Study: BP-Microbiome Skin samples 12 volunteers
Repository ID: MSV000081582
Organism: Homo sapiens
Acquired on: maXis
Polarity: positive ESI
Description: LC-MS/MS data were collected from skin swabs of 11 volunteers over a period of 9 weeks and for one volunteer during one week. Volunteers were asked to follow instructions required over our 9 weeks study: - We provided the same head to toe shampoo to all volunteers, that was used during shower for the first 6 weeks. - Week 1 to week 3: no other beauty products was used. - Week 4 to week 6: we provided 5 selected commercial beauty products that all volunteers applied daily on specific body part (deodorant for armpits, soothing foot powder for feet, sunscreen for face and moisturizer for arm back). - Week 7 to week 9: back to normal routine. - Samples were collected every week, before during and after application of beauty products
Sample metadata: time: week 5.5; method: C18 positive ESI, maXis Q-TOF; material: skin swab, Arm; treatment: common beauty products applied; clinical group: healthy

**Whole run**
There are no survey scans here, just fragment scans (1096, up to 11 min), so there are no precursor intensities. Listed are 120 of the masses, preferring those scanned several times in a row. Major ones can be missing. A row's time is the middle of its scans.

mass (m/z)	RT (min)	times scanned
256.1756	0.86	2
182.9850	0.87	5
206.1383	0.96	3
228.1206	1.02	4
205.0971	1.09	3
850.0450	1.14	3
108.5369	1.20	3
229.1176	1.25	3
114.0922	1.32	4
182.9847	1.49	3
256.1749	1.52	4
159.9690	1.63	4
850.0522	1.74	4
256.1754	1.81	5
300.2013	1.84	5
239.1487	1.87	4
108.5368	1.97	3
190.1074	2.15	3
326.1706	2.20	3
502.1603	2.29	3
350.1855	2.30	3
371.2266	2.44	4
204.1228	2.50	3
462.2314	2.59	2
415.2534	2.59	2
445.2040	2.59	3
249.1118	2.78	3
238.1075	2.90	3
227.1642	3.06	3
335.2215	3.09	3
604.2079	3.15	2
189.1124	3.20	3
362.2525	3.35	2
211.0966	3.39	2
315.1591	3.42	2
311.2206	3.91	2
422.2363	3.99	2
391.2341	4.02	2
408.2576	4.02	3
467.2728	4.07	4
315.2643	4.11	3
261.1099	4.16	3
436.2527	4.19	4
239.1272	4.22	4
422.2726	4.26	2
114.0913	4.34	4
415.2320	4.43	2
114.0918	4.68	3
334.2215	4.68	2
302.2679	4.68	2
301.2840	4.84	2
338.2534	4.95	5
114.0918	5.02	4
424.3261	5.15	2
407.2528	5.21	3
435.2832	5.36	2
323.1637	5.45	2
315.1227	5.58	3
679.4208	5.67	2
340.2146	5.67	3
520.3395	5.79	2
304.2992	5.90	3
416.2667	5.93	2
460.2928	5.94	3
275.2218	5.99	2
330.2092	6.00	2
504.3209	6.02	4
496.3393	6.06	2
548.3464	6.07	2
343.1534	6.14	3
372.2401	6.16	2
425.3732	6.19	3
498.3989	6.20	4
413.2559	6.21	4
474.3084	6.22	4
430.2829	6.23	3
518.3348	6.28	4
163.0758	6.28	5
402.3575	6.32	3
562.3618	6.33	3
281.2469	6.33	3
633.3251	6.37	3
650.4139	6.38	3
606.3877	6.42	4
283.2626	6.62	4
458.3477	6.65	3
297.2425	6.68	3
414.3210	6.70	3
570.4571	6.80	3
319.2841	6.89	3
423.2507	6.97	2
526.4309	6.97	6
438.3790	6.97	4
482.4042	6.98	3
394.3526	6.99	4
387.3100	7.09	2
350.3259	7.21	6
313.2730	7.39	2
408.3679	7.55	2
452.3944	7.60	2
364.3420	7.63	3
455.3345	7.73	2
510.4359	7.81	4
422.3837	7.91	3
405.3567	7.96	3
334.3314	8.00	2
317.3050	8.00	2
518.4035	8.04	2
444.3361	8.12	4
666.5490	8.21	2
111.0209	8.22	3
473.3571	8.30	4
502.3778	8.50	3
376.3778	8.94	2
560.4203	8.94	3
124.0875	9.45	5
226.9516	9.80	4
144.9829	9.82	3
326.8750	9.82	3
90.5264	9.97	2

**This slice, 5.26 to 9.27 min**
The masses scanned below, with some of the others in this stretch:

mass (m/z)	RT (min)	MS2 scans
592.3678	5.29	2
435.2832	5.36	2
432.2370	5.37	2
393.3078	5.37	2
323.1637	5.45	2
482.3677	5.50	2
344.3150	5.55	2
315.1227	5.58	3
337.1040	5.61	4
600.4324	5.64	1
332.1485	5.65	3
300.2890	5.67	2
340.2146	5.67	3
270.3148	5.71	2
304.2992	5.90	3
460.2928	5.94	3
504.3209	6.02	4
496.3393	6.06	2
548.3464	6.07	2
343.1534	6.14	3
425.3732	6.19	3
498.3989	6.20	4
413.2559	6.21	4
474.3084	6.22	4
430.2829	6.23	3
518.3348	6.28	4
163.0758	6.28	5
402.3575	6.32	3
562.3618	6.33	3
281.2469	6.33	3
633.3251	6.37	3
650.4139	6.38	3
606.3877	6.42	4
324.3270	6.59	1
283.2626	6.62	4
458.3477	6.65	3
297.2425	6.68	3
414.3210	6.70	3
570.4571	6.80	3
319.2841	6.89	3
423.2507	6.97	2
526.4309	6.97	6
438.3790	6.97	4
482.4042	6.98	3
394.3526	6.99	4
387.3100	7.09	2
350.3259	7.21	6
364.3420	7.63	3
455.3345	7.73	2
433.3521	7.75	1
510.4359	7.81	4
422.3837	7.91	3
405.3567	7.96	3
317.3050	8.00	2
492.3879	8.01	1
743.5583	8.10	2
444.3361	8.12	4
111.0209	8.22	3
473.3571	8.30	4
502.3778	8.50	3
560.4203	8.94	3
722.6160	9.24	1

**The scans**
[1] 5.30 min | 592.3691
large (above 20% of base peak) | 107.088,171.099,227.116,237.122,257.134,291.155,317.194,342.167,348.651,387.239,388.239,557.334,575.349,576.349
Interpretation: Best ion formula, uncertain: C29H54NO11+. This ion alone may not settle the call.

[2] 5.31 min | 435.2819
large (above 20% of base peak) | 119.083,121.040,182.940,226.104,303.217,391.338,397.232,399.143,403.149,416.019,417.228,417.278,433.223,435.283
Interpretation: Best ion formula, uncertain: C24H39N2O5+. A better scan would help confirm this. Some main peaks are unassigned, so the spectrum may be mixed.

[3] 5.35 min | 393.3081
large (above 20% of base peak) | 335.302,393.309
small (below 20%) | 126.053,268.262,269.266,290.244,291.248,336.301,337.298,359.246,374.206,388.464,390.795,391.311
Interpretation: Assigned ions: 335.302 C19H40N2NaO+, 290.244 C17H33NNaO+, 268.262 C17H34NO+, 126.053 C4H9NNaO2+. Best ion formula, uncertain: C21H42N2NaO3+.
Candidates for C21H42N2O3 [M+Na]+, with the chance of each:
Myristamidopropyl betaine, CCCCCCCCCCCCCC(=O)NCCC[N+](C)(C)CC(=O)[O-] 0.48
something else 0.52

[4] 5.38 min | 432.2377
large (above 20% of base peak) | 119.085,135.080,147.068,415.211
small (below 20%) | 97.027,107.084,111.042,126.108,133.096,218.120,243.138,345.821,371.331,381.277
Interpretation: Peaks explained: 135.080 C9H11O+, 119.085 C9H11+. Best ion formula, uncertain: C24H34NO6+.

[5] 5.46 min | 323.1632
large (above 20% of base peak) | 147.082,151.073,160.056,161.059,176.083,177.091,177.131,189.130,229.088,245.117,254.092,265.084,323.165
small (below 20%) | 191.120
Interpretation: Ion formula C21H23O3+; adduct and structure open. A better scan would help confirm this. Some main peaks are unassigned, so the spectrum may be mixed.

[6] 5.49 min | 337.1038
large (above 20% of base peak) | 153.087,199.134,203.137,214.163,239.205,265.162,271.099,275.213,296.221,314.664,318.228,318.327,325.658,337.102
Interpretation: Best ion formula, uncertain: C18H18NaO5+. This ion alone may not settle the call. Some main peaks are unassigned, so the spectrum may be mixed.

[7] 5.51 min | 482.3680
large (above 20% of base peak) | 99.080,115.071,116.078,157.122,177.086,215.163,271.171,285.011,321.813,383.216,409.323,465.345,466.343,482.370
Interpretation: Ion formula C24H52NO8+; adduct and structure open. A better scan would help confirm this. Some main peaks are unassigned, so the spectrum may be mixed.

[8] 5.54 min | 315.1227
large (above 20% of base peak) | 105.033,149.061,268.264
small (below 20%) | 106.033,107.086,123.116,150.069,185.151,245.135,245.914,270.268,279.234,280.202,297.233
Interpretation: Peaks explained: 149.061 C9H9O2+, 105.033 C7H5O+. Likely Diethylene glycol dibenzoate, O=C(OCCOCCOC(=O)c1ccccc1)c1ccccc1 (C18H18O5, [M+H]+).
Candidates for C18H18O5 [M+H]+, with the chance of each:
Diethylene glycol dibenzoate, O=C(OCCOCCOC(=O)c1ccccc1)c1ccccc1 0.80
something else 0.20

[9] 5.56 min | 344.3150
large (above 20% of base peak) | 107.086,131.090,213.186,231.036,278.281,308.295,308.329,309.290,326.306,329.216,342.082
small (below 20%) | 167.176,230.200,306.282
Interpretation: Best ion formula, uncertain: C20H42NO3+.

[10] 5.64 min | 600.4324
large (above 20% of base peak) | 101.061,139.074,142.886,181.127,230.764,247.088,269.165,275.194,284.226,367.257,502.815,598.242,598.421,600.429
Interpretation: Small ions: 101.061 C5H9O2+.

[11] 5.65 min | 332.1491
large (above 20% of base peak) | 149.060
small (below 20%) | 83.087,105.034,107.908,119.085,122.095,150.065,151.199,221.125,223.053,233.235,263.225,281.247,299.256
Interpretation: Likely Diethylene glycol dibenzoate, O=C(OCCOCCOC(=O)c1ccccc1)c1ccccc1 (C18H18O5, [M+NH4]+). A better scan would help confirm this.
Candidates for C18H18O5 [M+NH4]+, with the chance of each:
Diethylene glycol dibenzoate, O=C(OCCOCCOC(=O)c1ccccc1)c1ccccc1 0.73
something else 0.27

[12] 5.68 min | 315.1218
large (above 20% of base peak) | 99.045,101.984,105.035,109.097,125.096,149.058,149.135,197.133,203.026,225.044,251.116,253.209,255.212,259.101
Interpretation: Best ion formula, uncertain: C18H19O5+. A better scan would help confirm this. Some main peaks are unassigned, so the spectrum may be mixed.

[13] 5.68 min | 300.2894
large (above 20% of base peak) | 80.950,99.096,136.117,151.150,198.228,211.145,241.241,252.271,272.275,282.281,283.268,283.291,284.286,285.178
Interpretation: Best ion formula, uncertain: C18H38NO2+. Some main peaks are unassigned, so the spectrum may be mixed.

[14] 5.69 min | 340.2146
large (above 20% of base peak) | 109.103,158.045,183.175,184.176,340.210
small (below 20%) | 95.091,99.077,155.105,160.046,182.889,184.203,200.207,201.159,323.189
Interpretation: Fragment formulas: 323.189 C15H31O5S+, 183.175 C12H23O+, 155.105 C9H15O2+. Best ion formula, uncertain: C15H34NO5S+. Some main peaks are unassigned, so the spectrum may be mixed.

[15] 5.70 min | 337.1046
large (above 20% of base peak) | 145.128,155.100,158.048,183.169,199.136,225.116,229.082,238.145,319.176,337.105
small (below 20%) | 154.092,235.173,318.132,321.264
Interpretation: Best ion formula, uncertain: C18H18NaO5+. This ion alone may not settle the call. Some main peaks are unassigned, so the spectrum may be mixed.

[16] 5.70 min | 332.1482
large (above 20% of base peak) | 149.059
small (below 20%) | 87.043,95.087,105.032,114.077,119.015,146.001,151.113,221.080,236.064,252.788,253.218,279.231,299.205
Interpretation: Ion formula C18H22NO5+; adduct and structure open. A better scan would help confirm this.

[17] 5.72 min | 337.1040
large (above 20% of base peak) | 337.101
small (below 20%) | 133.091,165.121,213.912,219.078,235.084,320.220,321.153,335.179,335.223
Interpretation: Best ion formula, uncertain: C18H18NaO5+. This ion alone may not settle the call.

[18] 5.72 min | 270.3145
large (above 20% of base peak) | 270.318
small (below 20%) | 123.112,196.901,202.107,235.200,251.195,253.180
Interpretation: Best ion formula, uncertain: C18H40N+. A better scan would help confirm this.

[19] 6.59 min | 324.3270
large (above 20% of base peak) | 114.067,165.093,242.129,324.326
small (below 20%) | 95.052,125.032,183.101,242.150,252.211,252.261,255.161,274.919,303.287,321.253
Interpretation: Best ion formula, uncertain: C21H42NO+. This ion alone may not settle the call. Some main peaks are unassigned, so the spectrum may be mixed.

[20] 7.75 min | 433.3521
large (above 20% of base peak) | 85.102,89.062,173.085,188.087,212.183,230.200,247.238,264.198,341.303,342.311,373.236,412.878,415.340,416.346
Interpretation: Best ion formula, uncertain: C24H49O6+. A better scan would help confirm this. Some main peaks are unassigned, so the spectrum may be mixed.

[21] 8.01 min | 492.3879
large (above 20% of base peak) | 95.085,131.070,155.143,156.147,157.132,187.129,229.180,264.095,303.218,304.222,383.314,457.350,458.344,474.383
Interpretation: Candidate ion formulas, none certain: C26H54NO7+ 0.40. Mass differences fit H2O + NH3 to 457.350.

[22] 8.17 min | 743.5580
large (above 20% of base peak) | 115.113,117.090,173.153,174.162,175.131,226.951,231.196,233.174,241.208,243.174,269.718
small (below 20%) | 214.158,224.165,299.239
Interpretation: Not annotated.

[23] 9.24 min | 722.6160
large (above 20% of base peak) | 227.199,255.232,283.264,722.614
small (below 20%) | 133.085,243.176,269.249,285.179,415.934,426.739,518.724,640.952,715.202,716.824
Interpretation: Candidate ion formulas, none certain: C40H84NO9+ 0.13.

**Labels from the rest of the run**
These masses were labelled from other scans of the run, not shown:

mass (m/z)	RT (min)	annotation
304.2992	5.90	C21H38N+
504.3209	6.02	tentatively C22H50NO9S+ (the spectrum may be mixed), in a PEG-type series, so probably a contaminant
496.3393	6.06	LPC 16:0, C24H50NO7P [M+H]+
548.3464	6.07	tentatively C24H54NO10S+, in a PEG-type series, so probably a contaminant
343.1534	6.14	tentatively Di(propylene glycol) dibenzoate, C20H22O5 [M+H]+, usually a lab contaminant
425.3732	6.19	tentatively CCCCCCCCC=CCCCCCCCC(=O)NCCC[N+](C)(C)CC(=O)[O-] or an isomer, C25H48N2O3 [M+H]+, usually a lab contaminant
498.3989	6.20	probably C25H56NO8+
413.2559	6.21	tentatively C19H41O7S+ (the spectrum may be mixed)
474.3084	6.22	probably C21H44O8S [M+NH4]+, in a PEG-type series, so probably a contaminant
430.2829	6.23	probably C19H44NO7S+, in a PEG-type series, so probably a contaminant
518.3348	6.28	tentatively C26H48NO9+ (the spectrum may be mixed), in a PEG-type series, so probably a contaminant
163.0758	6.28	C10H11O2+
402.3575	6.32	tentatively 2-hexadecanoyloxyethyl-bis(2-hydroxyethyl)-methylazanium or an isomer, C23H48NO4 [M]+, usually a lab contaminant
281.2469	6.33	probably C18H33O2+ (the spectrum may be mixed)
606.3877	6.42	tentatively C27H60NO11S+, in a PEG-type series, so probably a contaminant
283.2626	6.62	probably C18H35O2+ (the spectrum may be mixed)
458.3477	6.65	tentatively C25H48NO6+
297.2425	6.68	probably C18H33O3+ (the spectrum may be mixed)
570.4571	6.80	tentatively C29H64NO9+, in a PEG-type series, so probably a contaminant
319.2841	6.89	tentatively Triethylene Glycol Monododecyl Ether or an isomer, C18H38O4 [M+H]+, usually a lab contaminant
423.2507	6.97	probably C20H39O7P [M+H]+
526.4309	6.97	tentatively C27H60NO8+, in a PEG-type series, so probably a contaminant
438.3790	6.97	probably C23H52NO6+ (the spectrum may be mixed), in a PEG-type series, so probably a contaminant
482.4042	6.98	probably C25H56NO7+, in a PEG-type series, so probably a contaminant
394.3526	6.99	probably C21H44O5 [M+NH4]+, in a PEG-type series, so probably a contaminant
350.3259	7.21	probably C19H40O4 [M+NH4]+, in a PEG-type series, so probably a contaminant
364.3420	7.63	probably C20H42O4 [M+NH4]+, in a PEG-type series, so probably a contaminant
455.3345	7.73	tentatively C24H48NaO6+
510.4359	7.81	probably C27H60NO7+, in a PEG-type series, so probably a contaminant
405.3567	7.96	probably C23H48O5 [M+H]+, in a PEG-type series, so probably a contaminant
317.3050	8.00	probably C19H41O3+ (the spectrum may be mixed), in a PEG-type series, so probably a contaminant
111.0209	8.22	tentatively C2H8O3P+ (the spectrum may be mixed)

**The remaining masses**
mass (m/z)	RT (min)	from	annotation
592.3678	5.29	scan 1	tentatively C29H54NO11+
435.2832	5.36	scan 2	tentatively C24H39N2O5+ (the spectrum may be mixed)
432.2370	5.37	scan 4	tentatively C24H34NO6+
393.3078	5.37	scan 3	tentatively C21H42N2NaO3+
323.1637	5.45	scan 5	probably C21H23O3+ (the spectrum may be mixed)
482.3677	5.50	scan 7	probably C24H52NO8+ (the spectrum may be mixed)
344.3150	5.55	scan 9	tentatively C20H42NO3+
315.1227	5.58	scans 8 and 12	likely Diethylene glycol dibenzoate, C18H18O5 [M+H]+, usually a lab contaminant
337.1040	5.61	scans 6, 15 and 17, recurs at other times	tentatively C18H18NaO5+ (the spectrum may be mixed) (perhaps background, or a peak's tail)
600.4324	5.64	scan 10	unknown
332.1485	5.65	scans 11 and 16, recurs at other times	likely Diethylene glycol dibenzoate, C18H18O5 [M+NH4]+, usually a lab contaminant (perhaps background, or a peak's tail)
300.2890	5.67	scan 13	tentatively C18H38NO2+ (the spectrum may be mixed)
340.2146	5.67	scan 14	tentatively C15H34NO5S+ (the spectrum may be mixed)
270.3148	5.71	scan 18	tentatively C18H40N+
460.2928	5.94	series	probably a PEG-type polymer or detergent, one of a series 44.026 Da apart in neutral mass
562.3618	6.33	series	probably a PEG-type polymer or detergent, one of a series 44.026 Da apart in neutral mass
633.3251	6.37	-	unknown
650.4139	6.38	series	probably a PEG-type polymer or detergent, one of a series 44.026 Da apart in neutral mass
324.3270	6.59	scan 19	tentatively C21H42NO+ (the spectrum may be mixed)
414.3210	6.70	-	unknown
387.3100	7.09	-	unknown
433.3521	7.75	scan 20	tentatively C24H49O6+ (the spectrum may be mixed)
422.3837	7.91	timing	probably [M+NH4]+ of the molecule that gives 405.3567 (C23H48O5), in a PEG-type series, so probably a contaminant
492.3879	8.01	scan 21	unknown
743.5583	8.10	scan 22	unknown
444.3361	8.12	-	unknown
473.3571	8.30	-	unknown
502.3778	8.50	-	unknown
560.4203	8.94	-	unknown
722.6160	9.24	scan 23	unknown

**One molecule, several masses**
- At 7.96 min, 2 masses probably come from one molecule, C23H48O5, in a PEG-type series, so probably a contaminant: 405.3567 [M+H]+ and 422.3837 [M+NH4]+.